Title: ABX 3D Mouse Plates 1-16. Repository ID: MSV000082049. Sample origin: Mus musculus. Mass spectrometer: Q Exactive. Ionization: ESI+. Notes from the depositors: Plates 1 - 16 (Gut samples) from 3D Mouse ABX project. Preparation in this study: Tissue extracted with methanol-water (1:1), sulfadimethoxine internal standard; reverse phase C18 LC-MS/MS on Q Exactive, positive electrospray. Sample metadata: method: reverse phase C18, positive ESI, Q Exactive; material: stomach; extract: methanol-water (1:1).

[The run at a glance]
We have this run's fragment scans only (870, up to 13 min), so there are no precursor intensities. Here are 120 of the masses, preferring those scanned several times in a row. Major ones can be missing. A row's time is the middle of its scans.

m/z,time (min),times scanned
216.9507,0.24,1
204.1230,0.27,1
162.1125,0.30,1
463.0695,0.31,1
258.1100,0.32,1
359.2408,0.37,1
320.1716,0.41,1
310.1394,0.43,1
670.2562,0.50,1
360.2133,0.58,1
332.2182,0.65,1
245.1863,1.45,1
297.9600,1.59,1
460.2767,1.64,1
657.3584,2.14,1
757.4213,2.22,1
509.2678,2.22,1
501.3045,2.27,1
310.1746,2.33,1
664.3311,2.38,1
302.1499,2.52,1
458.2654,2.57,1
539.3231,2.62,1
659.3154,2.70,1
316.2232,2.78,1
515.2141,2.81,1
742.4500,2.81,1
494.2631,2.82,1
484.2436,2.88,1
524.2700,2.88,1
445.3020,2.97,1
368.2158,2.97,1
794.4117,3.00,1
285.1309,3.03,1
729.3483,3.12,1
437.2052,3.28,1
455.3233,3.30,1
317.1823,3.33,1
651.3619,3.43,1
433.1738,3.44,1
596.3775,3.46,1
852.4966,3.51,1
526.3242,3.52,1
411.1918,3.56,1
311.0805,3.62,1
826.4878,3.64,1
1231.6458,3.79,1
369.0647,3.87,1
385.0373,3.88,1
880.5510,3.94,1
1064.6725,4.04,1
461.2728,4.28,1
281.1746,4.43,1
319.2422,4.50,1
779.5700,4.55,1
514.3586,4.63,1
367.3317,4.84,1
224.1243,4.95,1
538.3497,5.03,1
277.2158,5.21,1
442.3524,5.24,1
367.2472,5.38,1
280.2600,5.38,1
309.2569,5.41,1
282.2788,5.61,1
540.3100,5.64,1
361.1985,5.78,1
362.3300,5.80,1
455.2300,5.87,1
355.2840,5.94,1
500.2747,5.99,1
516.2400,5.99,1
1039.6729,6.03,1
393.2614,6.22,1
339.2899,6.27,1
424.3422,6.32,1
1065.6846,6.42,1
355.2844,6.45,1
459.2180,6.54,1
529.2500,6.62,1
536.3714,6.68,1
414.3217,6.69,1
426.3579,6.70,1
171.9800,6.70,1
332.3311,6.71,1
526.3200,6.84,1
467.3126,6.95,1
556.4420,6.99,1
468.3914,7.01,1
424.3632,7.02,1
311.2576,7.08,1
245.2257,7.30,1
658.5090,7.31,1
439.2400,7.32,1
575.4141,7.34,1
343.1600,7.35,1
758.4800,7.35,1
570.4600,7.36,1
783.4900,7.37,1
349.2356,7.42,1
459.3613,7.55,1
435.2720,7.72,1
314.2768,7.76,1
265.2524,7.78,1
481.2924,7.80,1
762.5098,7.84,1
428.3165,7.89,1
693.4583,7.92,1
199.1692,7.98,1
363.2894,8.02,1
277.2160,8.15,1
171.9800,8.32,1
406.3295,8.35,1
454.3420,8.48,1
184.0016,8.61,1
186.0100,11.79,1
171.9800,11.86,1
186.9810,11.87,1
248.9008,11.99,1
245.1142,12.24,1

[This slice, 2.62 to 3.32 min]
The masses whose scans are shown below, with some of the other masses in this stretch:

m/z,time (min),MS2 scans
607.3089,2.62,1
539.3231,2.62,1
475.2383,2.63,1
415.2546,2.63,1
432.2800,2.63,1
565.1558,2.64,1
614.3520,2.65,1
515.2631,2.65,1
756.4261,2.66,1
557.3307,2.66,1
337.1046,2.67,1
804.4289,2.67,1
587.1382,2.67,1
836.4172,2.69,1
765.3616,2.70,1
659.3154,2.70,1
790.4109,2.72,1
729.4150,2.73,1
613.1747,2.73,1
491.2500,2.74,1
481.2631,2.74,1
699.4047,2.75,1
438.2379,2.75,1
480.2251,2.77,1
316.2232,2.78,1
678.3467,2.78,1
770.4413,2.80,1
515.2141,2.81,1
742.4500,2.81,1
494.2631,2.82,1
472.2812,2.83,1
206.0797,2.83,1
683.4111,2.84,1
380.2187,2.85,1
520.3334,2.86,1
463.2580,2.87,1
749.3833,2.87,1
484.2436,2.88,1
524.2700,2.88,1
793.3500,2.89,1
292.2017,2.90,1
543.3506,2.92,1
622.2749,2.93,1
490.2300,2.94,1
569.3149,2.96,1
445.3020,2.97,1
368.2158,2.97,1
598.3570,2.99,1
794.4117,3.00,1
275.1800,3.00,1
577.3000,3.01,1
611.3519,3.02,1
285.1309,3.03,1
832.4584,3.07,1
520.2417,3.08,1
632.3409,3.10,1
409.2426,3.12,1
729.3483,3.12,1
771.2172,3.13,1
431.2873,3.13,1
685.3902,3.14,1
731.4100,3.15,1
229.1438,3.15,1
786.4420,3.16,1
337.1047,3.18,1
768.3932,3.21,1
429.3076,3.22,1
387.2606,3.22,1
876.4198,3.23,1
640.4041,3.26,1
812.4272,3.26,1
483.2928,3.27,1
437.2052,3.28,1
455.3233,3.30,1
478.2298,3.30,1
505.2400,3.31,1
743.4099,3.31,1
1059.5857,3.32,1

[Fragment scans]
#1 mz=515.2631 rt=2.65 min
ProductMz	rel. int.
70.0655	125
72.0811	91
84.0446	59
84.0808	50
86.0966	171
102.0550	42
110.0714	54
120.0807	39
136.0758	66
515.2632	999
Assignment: Ion formula probably C28H36N4NaO4+. Another ion of the same compound would help confirm this. Estimated probability 0.59.
Peak formulas, by exact mass: 70.0655: C4H8N+ | 72.0811: C4H10N+ | 84.0446: C4H6NO+ | 84.0808: C5H10N+ | 86.0966: C5H12N+ | 102.0550: C4H8NO2+ | 110.0714: C5H8N3+ | 120.0807: C8H10N+ | 136.0758: C8H10NO+ | 515.2632: C28H36N4NaO4+ precursor

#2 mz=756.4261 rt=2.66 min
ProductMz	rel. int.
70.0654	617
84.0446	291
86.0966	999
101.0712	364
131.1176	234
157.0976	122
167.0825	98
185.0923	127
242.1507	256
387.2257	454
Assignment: Ion formula probably C33H58N9O11+. Estimated probability 0.89.
Peak formulas, by exact mass: 70.0654: C4H8N+ | 84.0446: C4H6NO+ | 86.0966: C5H12N+ | 101.0712: C4H9N2O+ | 131.1176: C6H15N2O+ | 157.0976: C7H13N2O2+ | 167.0825: C8H11N2O2+ | 185.0923: C8H13N2O3+ | 242.1507: C11H20N3O3+

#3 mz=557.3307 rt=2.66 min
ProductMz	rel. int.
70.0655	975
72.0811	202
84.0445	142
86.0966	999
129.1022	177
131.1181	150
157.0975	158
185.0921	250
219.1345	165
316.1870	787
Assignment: C25H45N6O8+; most likely C25H44N6O8 as [M+H]+. No structure assigned. Estimated probability 0.94. Likely class: Carboxylic acids and derivatives.
Peak formulas, by exact mass: 70.0655: C4H8N+ | 72.0811: C4H10N+ | 84.0445: C4H6NO+ | 86.0966: C5H12N+ | 129.1022: C6H13N2O+ | 131.1181: C6H15N2O+ | 157.0975: C7H13N2O2+ | 185.0921: C8H13N2O3+ | 316.1870: C14H26N3O5+

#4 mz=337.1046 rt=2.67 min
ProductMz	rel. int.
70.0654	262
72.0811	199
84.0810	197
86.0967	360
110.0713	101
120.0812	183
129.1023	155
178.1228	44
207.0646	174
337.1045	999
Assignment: Small ions: 129.1023 C6H13N2O+, 120.0812 C8H10N+, 110.0713 C5H8N3+, 86.0967 C5H12N+, 84.0810 C5H10N+, 72.0811 C4H10N+, 70.0654 C4H8N+. Often a marker: 120.0812 (phenylalanine immonium), 110.0713 (histidine immonium), 86.0967 (leucine or isoleucine immonium); isomers are possible. Tentative formulas, best first: C16H13N6O3+ 0.19.

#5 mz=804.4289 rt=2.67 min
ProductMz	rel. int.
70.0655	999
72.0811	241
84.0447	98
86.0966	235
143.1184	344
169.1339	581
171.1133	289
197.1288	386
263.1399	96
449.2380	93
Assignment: Ion formula probably C42H58N7O9+. Estimated probability 0.82.
Peak formulas, by exact mass: 70.0655: C4H8N+ | 72.0811: C4H10N+ | 84.0447: C4H6NO+ | 86.0966: C5H12N+ | 143.1184: C7H15N2O+ | 169.1339: C9H17N2O+ | 171.1133: C8H15N2O2+ | 197.1288: C10H17N2O2+ | 263.1399: C14H19N2O3+

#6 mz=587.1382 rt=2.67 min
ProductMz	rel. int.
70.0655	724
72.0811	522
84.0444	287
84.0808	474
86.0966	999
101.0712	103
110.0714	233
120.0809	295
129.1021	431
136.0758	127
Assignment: Small ions: 136.0758 C8H10NO+, 120.0809 C8H10N+, 110.0714 C5H8N3+, 101.0712 C4H9N2O+, 86.0966 C5H12N+, 84.0808 C5H10N+, 84.0444 C4H6NO+, 72.0811 C4H10N+, 70.0655 C4H8N+. Often a marker: 120.0809 (phenylalanine immonium), 110.0714 (histidine immonium), 86.0966 (leucine or isoleucine immonium); isomers are possible.

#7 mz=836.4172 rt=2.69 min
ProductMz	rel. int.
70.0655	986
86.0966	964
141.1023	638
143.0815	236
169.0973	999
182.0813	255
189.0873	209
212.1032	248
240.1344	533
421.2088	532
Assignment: C37H58N9O13+; most likely C37H57N9O13 as [M+H]+. No structure assigned. Estimated probability 0.89. Likely class: Carboxylic acids and derivatives.
Peak formulas, by exact mass: 70.0655: C4H8N+ | 86.0966: C5H12N+ | 141.1023: C7H13N2O+ | 143.0815: C6H11N2O2+ | 169.0973: C8H13N2O2+ | 182.0813: C9H12NO3+ | 189.0873: C7H13N2O4+ | 212.1032: C9H14N3O3+ | 240.1344: C11H18N3O3+
Possible structures for C37H57N9O13 [M+H]+ (probability): CC(C)CC(NC(=O)C(NC(=O)C(N)CO)C(C)O)C(=O)NC(CC(N)=O)C(=O)N1CCCC1C(=O)NC(C)C(=O)NC(C)C(=O)NC(Cc1ccc(O)cc1)C(=O)O (in silico): 0.17 | none of these: 0.83

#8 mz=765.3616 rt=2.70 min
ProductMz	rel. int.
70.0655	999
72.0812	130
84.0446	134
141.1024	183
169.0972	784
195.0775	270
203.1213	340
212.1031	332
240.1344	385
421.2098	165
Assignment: Small ions: 141.1024 C7H13N2O+, 84.0446 C4H6NO+, 72.0812 C4H10N+, 70.0655 C4H8N+. Often a marker: 70.0655 (proline immonium); isomers are possible.

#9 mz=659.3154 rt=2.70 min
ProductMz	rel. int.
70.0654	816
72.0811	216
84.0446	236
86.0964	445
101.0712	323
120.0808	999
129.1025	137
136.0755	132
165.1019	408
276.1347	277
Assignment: Small ions: 129.1025 C6H13N2O+, 120.0808 C8H10N+, 101.0712 C4H9N2O+, 86.0964 C5H12N+, 84.0446 C4H6NO+, 72.0811 C4H10N+, 70.0654 C4H8N+. Often a marker: 120.0808 (phenylalanine immonium), 86.0964 (leucine or isoleucine immonium), 84.0446 (glutamate or glutamine fragment); isomers are possible.

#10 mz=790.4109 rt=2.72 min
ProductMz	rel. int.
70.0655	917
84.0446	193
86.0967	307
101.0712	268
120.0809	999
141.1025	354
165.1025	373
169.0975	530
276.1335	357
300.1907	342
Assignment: Ion formula probably C36H56N9O11+. Estimated probability 0.68.
Peak formulas, by exact mass: 70.0655: C4H8N+ | 84.0446: C4H6NO+ | 86.0967: C5H12N+ | 101.0712: C4H9N2O+ | 120.0809: C8H10N+ | 141.1025: C7H13N2O+ | 165.1025: C9H13N2O+ | 169.0975: C8H13N2O2+
Possible structures for C36H55N9O11 [M+H]+ (probability): CC(C)CC(NC(=O)C(C)NC(=O)C1CCCN1C(=O)C(CO)NC(=O)C(CCC(N)=O)NC(=O)C(CCC(N)=O)NC(=O)C(N)Cc1ccccc1)C(=O)O (in silico): 0.11 | none of these: 0.89

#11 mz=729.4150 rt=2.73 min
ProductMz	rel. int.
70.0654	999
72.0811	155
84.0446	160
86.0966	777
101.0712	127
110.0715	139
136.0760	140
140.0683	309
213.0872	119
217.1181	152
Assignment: Small ions: 136.0760 C8H10NO+, 110.0715 C5H8N3+, 101.0712 C4H9N2O+, 86.0966 C5H12N+, 84.0446 C4H6NO+, 72.0811 C4H10N+, 70.0654 C4H8N+. Often a marker: 86.0966 (leucine or isoleucine immonium), 84.0446 (glutamate or glutamine fragment), 70.0654 (proline immonium); isomers are possible.

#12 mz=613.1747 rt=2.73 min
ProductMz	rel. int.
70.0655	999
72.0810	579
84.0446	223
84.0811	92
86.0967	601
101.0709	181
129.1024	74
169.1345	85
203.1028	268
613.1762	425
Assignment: Small ions: 169.1345 C9H17N2O+, 129.1024 C6H13N2O+, 101.0709 C4H9N2O+, 86.0967 C5H12N+, 84.0811 C5H10N+, 84.0446 C4H6NO+, 72.0810 C4H10N+, 70.0655 C4H8N+. Often a marker: 86.0967 (leucine or isoleucine immonium), 84.0446 (glutamate or glutamine fragment), 70.0655 (proline immonium); isomers are possible. Tentative formulas, best first: C21H34N4O15P+ 0.08.

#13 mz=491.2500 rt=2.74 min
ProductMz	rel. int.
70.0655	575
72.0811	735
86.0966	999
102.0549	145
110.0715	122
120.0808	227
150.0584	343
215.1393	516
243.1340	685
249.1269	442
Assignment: C21H39N4O7S+; most likely C21H38N4O7S as [M+H]+. No structure assigned. Estimated probability 1.00.
Peak formulas, by exact mass: 70.0655: C4H8N+ | 72.0811: C4H10N+ | 86.0966: C5H12N+ | 102.0549: C4H8NO2+ | 110.0715: C5H8N3+ | 120.0808: C8H10N+ | 150.0584: C5H12NO2S+ | 215.1393: C10H19N2O3+ | 243.1340: C11H19N2O4+
Possible structures for C21H38N4O7S [M+H]+ (probability): CSCCC(NC(=O)C(NC(=O)C(CCC(=O)O)NC(=O)C(N)CC(C)C)C(C)C)C(=O)O (in silico): 0.15 | CCC(C)C(N)C(=O)NC(CCC(=O)O)C(=O)NC(C(=O)NC(CCSC)C(=O)O)C(C)C (in silico): 0.03 | none of these: 0.82

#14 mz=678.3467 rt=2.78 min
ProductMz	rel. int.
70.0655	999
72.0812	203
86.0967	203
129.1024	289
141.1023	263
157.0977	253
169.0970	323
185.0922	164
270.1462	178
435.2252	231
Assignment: C31H48N7O10+; most likely C31H47N7O10 as [M+H]+. No structure assigned. Estimated probability 0.92. Likely class: Polypeptides.
Peak formulas, by exact mass: 70.0655: C4H8N+ | 72.0812: C4H10N+ | 86.0967: C5H12N+ | 129.1024: C6H13N2O+ | 141.1023: C7H13N2O+ | 157.0977: C7H13N2O2+ | 169.0970: C8H13N2O2+ | 185.0922: C8H13N2O3+ | 435.2252: C21H31N4O6+
Possible structures for C31H47N7O10 [M+H]+ (probability): CC(NC(=O)C1CCCN1C(=O)C(CO)NC(=O)C(NC(=O)CN)C(C)C)C(=O)NC(C(=O)NC(Cc1ccccc1)C(=O)O)C(C)O (in silico): 0.18 | none of these: 0.82

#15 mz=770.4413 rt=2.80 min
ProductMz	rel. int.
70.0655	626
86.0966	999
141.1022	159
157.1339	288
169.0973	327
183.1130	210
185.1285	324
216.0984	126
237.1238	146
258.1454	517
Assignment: Small ions: 169.0973 C8H13N2O2+, 157.1339 C8H17N2O+, 86.0966 C5H12N+, 70.0655 C4H8N+. Often a marker: 86.0966 (leucine or isoleucine immonium), 70.0655 (proline immonium); isomers are possible.

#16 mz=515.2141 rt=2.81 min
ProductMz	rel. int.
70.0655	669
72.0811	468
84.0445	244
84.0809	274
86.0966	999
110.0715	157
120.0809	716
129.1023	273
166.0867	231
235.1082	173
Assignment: The ion is C25H31N4O8+. Estimated probability 0.92. Likely class: Polypeptides.
Peak formulas, by exact mass: 70.0655: C4H8N+ | 72.0811: C4H10N+ | 84.0445: C4H6NO+ | 84.0809: C5H10N+ | 86.0966: C5H12N+ | 110.0715: C5H8N3+ | 120.0809: C8H10N+ | 129.1023: C6H13N2O+ | 166.0867: C9H12NO2+ | 235.1082: C12H15N2O3+

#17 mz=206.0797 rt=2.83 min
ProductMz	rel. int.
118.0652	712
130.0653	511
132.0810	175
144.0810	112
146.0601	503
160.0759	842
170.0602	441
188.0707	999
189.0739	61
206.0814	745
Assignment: Best structure, with high confidence: Indolelactic acid, O=C(O)C(O)Cc1c[nH]c2ccccc12 (C11H11NO3, [M+H]+). Estimated probability 0.91. Likely class: Indoles and derivatives.
Peak formulas, by exact mass: 118.0652: C8H8N+ (C3H4O3 lost) | 130.0653: C9H8N+ indolylmethyl (quinolinium) | 132.0810: C9H10N+ (C2H2O3 lost) | 144.0810: C10H10N+ (CH2O3 lost) | 146.0601: C9H8NO+ (C2H4O2 lost) | 160.0759: C10H10NO+ (CH2O2 lost) | 170.0602: C11H8NO+ (2 H2O lost) | 188.0707: C11H10NO2+ (H2O lost) | 206.0814: C11H12NO3+ precursor
Possible structures for C11H11NO3 [M+H]+ (probability): Indolelactic acid, O=C(O)C(O)Cc1c[nH]c2ccccc12: 0.91 | none of these: 0.09

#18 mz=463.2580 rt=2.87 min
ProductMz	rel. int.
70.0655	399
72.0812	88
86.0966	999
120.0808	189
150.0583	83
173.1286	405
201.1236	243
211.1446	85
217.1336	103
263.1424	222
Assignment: C23H35N4O6+; most likely C23H34N4O6 as [M+H]+. No structure assigned. Estimated probability 0.94. Likely class: Polypeptides.
Peak formulas, by exact mass: 70.0655: C4H8N+ | 72.0812: C4H10N+ | 86.0966: C5H12N+ | 120.0808: C8H10N+ | 173.1286: C8H17N2O2+ | 201.1236: C9H17N2O3+ | 211.1446: C11H19N2O2+ | 217.1336: C13H17N2O+
Possible structures for C23H34N4O6 [M+H]+ (probability): CCC(C)C(N)C(=O)N1CCCC1C(=O)NC(Cc1ccccc1)C(=O)NC(CO)C(=O)O (in silico): 0.17 | CC(C)CC(N)C(=O)N1CCCC1C(=O)NC(Cc1ccccc1)C(=O)NC(CO)C(=O)O (in silico): 0.04 | CCC(C)C(NC(=O)C1CCCN1C(=O)C(N)Cc1ccccc1)C(=O)NC(CO)C(=O)O: 0.03 | none of these: 0.76

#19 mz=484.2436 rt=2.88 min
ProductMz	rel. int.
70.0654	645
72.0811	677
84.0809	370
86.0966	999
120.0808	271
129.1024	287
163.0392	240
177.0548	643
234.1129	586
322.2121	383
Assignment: The ion is C26H34N3O6+. Estimated probability 1.00.
Peak formulas, by exact mass: 70.0654: C4H8N+ | 72.0811: C4H10N+ | 84.0809: C5H10N+ | 86.0966: C5H12N+ | 120.0808: C8H10N+ | 129.1024: C6H13N2O+ | 163.0392: C9H7O3+ | 177.0548: C10H9O3+ | 234.1129: C13H16NO3+ | 322.2121: C17H28N3O3+

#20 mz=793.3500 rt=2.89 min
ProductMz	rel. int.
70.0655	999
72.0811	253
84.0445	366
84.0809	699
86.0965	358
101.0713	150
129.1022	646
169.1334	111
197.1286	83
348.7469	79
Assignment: Small ions: 101.0713 C4H9N2O+, 86.0965 C5H12N+, 84.0809 C5H10N+, 84.0445 C4H6NO+, 72.0811 C4H10N+, 70.0655 C4H8N+. Often a marker: 86.0965 (leucine or isoleucine immonium), 84.0809 (lysine or pipecolate immonium), 84.0445 (glutamate or glutamine fragment); isomers are possible.

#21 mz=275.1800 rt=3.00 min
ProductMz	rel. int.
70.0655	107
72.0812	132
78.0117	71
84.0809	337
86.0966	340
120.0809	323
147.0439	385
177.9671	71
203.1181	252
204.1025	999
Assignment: Small ions: 86.0966 C5H12N+, 84.0809 C5H10N+, 72.0812 C4H10N+, 70.0655 C4H8N+. Often a marker: 86.0966 (leucine or isoleucine immonium), 84.0809 (lysine or pipecolate immonium); isomers are possible.

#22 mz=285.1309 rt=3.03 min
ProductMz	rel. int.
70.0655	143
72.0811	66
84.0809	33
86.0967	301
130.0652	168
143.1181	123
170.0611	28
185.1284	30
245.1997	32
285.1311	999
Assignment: Small ions: 143.1181 C7H15N2O+, 130.0652 C9H8N+, 86.0967 C5H12N+, 84.0809 C5H10N+, 72.0811 C4H10N+, 70.0655 C4H8N+. Often a marker: 130.0652 (indole methylene), 86.0967 (leucine or isoleucine immonium), 70.0655 (proline immonium); isomers are possible. Tentative formulas, best first: C10H17N6O4+ 0.22.

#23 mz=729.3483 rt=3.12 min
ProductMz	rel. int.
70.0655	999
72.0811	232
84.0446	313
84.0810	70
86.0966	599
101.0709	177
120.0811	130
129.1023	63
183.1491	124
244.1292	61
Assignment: C35H49N6O11+; most likely C35H48N6O11 as [M+H]+. No structure assigned. A better scan would help confirm this. Estimated probability 0.80.
Peak formulas, by exact mass: 70.0655: C4H8N+ | 72.0811: C4H10N+ | 84.0446: C4H6NO+ | 84.0810: C5H10N+ | 86.0966: C5H12N+ | 101.0709: C4H9N2O+ | 120.0811: C8H10N+ | 129.1023: C6H13N2O+ | 183.1491: C10H19N2O+ | 244.1292: C10H18N3O4+

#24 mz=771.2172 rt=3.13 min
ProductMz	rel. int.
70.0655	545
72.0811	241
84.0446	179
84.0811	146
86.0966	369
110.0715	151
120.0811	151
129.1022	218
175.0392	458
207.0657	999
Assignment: Small ions: 120.0811 C8H10N+, 110.0715 C5H8N3+, 86.0966 C5H12N+, 84.0811 C5H10N+, 84.0446 C4H6NO+, 72.0811 C4H10N+, 70.0655 C4H8N+. Often a marker: 120.0811 (phenylalanine immonium), 110.0715 (histidine immonium), 86.0966 (leucine or isoleucine immonium); isomers are possible.

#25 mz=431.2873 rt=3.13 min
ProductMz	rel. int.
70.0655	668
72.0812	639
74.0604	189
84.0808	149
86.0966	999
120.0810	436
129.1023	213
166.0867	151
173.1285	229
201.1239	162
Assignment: C20H39N4O6+; most likely C20H38N4O6 as [M+H]+. No structure assigned. A better scan would help confirm this. Estimated probability 0.74.
Peak formulas, by exact mass: 70.0655: C4H8N+ | 72.0812: C4H10N+ | 74.0604: C3H8NO+ | 84.0808: C5H10N+ | 86.0966: C5H12N+ | 120.0810: C8H10N+ | 129.1023: C6H13N2O+ | 166.0867: C9H12NO2+ | 173.1285: C8H17N2O2+ | 201.1239: C9H17N2O3+

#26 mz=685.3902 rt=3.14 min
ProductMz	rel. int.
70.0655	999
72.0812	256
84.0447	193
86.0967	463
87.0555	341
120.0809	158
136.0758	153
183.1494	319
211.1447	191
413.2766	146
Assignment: Small ions: 136.0758 C8H10NO+, 120.0809 C8H10N+, 87.0555 C3H7N2O+, 86.0967 C5H12N+, 84.0447 C4H6NO+, 72.0812 C4H10N+, 70.0655 C4H8N+. Often a marker: 136.0758 (tyrosine immonium), 120.0809 (phenylalanine immonium), 86.0967 (leucine or isoleucine immonium); isomers are possible. Tentative formulas, best first: C34H57N2O12+ 0.16.

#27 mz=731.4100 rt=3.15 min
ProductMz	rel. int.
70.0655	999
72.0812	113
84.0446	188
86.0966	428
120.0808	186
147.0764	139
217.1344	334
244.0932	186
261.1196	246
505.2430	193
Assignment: Ion formula probably C35H55N8O9+. Estimated probability 0.65.
Peak formulas, by exact mass: 70.0655: C4H8N+ | 72.0812: C4H10N+ | 84.0446: C4H6NO+ | 86.0966: C5H12N+ | 120.0808: C8H10N+ | 147.0764: C5H11N2O3+ | 217.1344: C13H17N2O+ | 261.1196: C9H17N4O5+

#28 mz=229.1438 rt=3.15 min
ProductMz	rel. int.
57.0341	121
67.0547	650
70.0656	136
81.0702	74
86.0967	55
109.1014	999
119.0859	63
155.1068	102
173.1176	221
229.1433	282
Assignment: Small ions: 173.1176 C9H17O3+, 155.1068 C9H15O2+, 109.1014 C8H13+, 86.0967 C5H12N+, 81.0702 C6H9+, 70.0656 C4H8N+, 67.0547 C5H7+, 57.0341 C3H5O+.

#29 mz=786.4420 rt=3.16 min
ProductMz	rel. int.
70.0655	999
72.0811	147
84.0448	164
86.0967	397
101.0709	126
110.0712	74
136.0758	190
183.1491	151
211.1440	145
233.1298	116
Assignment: C39H60N7O10+; most likely C39H59N7O10 as [M+H]+. No structure assigned. Estimated probability 0.78.
Peak formulas, by exact mass: 70.0655: C4H8N+ | 72.0811: C4H10N+ | 84.0448: C4H6NO+ | 86.0967: C5H12N+ | 101.0709: C4H9N2O+ | 110.0712: C5H8N3+ | 136.0758: C8H10NO+ | 183.1491: C10H19N2O+ | 211.1440: C11H19N2O2+ | 233.1298: C13H17N2O2+

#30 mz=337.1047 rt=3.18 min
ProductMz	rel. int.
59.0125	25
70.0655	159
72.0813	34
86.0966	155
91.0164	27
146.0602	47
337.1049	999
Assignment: Small ions: 86.0966 C5H12N+, 72.0813 C4H10N+, 70.0655 C4H8N+, 59.0125 C2H3O2+. Often a marker: 86.0966 (leucine or isoleucine immonium), 70.0655 (proline immonium); isomers are possible.

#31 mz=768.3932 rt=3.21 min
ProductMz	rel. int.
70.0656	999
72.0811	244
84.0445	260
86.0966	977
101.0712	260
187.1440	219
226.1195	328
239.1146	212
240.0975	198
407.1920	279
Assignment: Small ions: 101.0712 C4H9N2O+, 86.0966 C5H12N+, 84.0445 C4H6NO+, 72.0811 C4H10N+, 70.0656 C4H8N+. Often a marker: 86.0966 (leucine or isoleucine immonium), 84.0445 (glutamate or glutamine fragment), 70.0656 (proline immonium); isomers are possible.

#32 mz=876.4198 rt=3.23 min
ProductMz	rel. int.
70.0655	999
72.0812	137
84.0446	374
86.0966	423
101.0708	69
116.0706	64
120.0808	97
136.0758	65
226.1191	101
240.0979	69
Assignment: Small ions: 136.0758 C8H10NO+, 120.0808 C8H10N+, 116.0706 C5H10NO2+, 101.0708 C4H9N2O+, 86.0966 C5H12N+, 84.0446 C4H6NO+, 72.0812 C4H10N+, 70.0655 C4H8N+. Often a marker: 86.0966 (leucine or isoleucine immonium), 84.0446 (glutamate or glutamine fragment), 70.0655 (proline immonium); isomers are possible.

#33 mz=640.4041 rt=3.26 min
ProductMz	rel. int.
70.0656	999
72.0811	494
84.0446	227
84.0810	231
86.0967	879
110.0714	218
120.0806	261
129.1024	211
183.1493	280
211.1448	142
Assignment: Ion formula probably C30H54N7O8+. Estimated probability 0.62.
Peak formulas, by exact mass: 70.0656: C4H8N+ | 72.0811: C4H10N+ | 84.0446: C4H6NO+ | 84.0810: C5H10N+ | 86.0967: C5H12N+ | 110.0714: C5H8N3+ | 120.0806: C8H10N+ | 129.1024: C6H13N2O+ | 183.1493: C10H19N2O+ | 211.1448: C11H19N2O2+

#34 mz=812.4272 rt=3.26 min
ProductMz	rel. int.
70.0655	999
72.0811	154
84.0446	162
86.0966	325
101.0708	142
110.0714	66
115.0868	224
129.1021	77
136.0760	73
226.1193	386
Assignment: Small ions: 136.0760 C8H10NO+, 115.0868 C5H11N2O+, 110.0714 C5H8N3+, 101.0708 C4H9N2O+, 86.0966 C5H12N+, 84.0446 C4H6NO+, 72.0811 C4H10N+, 70.0655 C4H8N+. Often a marker: 86.0966 (leucine or isoleucine immonium), 84.0446 (glutamate or glutamine fragment), 70.0655 (proline immonium); isomers are possible.

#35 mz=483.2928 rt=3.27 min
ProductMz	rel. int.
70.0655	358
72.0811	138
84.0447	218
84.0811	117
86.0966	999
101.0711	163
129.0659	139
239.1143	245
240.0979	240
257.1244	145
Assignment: Small ions: 129.0659 C5H9N2O2+, 101.0711 C4H9N2O+, 86.0966 C5H12N+, 84.0811 C5H10N+, 84.0447 C4H6NO+, 72.0811 C4H10N+, 70.0655 C4H8N+. Often a marker: 86.0966 (leucine or isoleucine immonium), 84.0447 (glutamate or glutamine fragment), 70.0655 (proline immonium); isomers are possible. Tentative formulas, best first: C22H39N6O6+ 0.16.

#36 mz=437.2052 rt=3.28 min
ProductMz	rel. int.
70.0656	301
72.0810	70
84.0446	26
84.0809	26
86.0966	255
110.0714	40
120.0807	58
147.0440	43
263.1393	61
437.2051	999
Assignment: Small ions: 120.0807 C8H10N+, 110.0714 C5H8N3+, 86.0966 C5H12N+, 84.0809 C5H10N+, 84.0446 C4H6NO+, 72.0810 C4H10N+, 70.0656 C4H8N+. Often a marker: 120.0807 (phenylalanine immonium), 86.0966 (leucine or isoleucine immonium), 70.0656 (proline immonium); isomers are possible.

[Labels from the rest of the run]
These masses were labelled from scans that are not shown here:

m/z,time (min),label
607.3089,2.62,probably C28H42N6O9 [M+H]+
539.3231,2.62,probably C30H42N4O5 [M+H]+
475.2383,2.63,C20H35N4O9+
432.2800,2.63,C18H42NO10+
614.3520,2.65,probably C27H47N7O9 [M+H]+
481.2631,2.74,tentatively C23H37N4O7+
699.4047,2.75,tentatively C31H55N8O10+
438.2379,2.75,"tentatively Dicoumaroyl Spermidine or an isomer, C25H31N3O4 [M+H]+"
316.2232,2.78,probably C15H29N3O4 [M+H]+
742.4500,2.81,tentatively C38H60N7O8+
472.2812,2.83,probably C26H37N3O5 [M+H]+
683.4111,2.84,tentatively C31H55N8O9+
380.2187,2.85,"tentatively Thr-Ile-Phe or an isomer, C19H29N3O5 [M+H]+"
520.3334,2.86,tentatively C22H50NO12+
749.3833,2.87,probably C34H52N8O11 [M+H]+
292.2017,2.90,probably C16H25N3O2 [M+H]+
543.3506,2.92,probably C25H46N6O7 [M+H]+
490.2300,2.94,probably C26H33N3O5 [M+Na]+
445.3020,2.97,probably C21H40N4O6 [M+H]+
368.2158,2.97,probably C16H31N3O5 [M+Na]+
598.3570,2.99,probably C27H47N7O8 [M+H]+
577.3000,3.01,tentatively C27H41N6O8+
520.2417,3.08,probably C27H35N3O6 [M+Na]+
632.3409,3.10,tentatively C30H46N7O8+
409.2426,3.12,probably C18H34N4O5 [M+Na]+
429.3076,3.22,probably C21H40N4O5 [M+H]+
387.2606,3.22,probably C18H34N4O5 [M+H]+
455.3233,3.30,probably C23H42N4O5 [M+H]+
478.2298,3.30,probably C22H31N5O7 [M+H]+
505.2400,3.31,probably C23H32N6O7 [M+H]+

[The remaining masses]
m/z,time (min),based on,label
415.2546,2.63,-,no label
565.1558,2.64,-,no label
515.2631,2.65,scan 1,tentatively C28H36N4NaO4+
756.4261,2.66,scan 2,tentatively C33H58N9O11+
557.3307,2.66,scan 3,probably C25H44N6O8 [M+H]+
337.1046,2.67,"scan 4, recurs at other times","no label (perhaps background, or a peak's tail)"
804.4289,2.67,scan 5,tentatively C42H58N7O9+
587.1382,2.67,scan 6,no label
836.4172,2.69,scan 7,probably C37H57N9O13 [M+H]+
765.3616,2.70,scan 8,no label
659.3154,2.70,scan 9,no label
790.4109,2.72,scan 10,tentatively C36H56N9O11+
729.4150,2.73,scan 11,no label
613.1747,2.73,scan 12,no label
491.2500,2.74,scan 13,probably C21H38N4O7S [M+H]+
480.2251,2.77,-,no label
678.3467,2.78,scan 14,probably C31H47N7O10 [M+H]+
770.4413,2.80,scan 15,no label
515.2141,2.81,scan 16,C25H31N4O8+
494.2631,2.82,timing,probably [M+Na]+ of the molecule that gives 472.2812 (C26H37N3O5)
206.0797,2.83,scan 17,"Indolelactic acid, C11H11NO3 [M+H]+"
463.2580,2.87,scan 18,probably C23H34N4O6 [M+H]+
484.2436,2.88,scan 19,C26H34N3O6+
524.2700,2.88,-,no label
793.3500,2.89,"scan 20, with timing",probably [M+2Na-H]+ of the molecule that gives 749.3833 (C34H52N8O11)
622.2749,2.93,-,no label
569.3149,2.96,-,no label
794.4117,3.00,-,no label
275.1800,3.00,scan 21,no label
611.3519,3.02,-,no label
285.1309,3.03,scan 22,no label
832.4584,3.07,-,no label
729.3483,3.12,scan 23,probably C35H48N6O11 [M+H]+
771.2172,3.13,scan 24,no label
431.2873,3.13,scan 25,probably C20H38N4O6 [M+H]+
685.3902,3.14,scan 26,no label
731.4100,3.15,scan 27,tentatively C35H55N8O9+
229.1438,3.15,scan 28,no label
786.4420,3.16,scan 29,probably C39H59N7O10 [M+H]+
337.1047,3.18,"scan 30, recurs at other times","no label (perhaps background, or a peak's tail)"
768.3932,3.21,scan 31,no label
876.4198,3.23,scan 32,no label
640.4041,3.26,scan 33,tentatively C30H54N7O8+
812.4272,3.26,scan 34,no label
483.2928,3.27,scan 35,no label
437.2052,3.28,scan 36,no label
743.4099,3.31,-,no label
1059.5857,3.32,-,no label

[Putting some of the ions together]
- At 2.83 min, 2 masses probably come from one molecule, C26H37N3O5: 472.2812 [M+H]+ and 494.2631 [M+Na]+.
- At 2.87 min, 2 masses probably come from one molecule, C34H52N8O11: 749.3833 [M+H]+ and 793.3500 [M+2Na-H]+.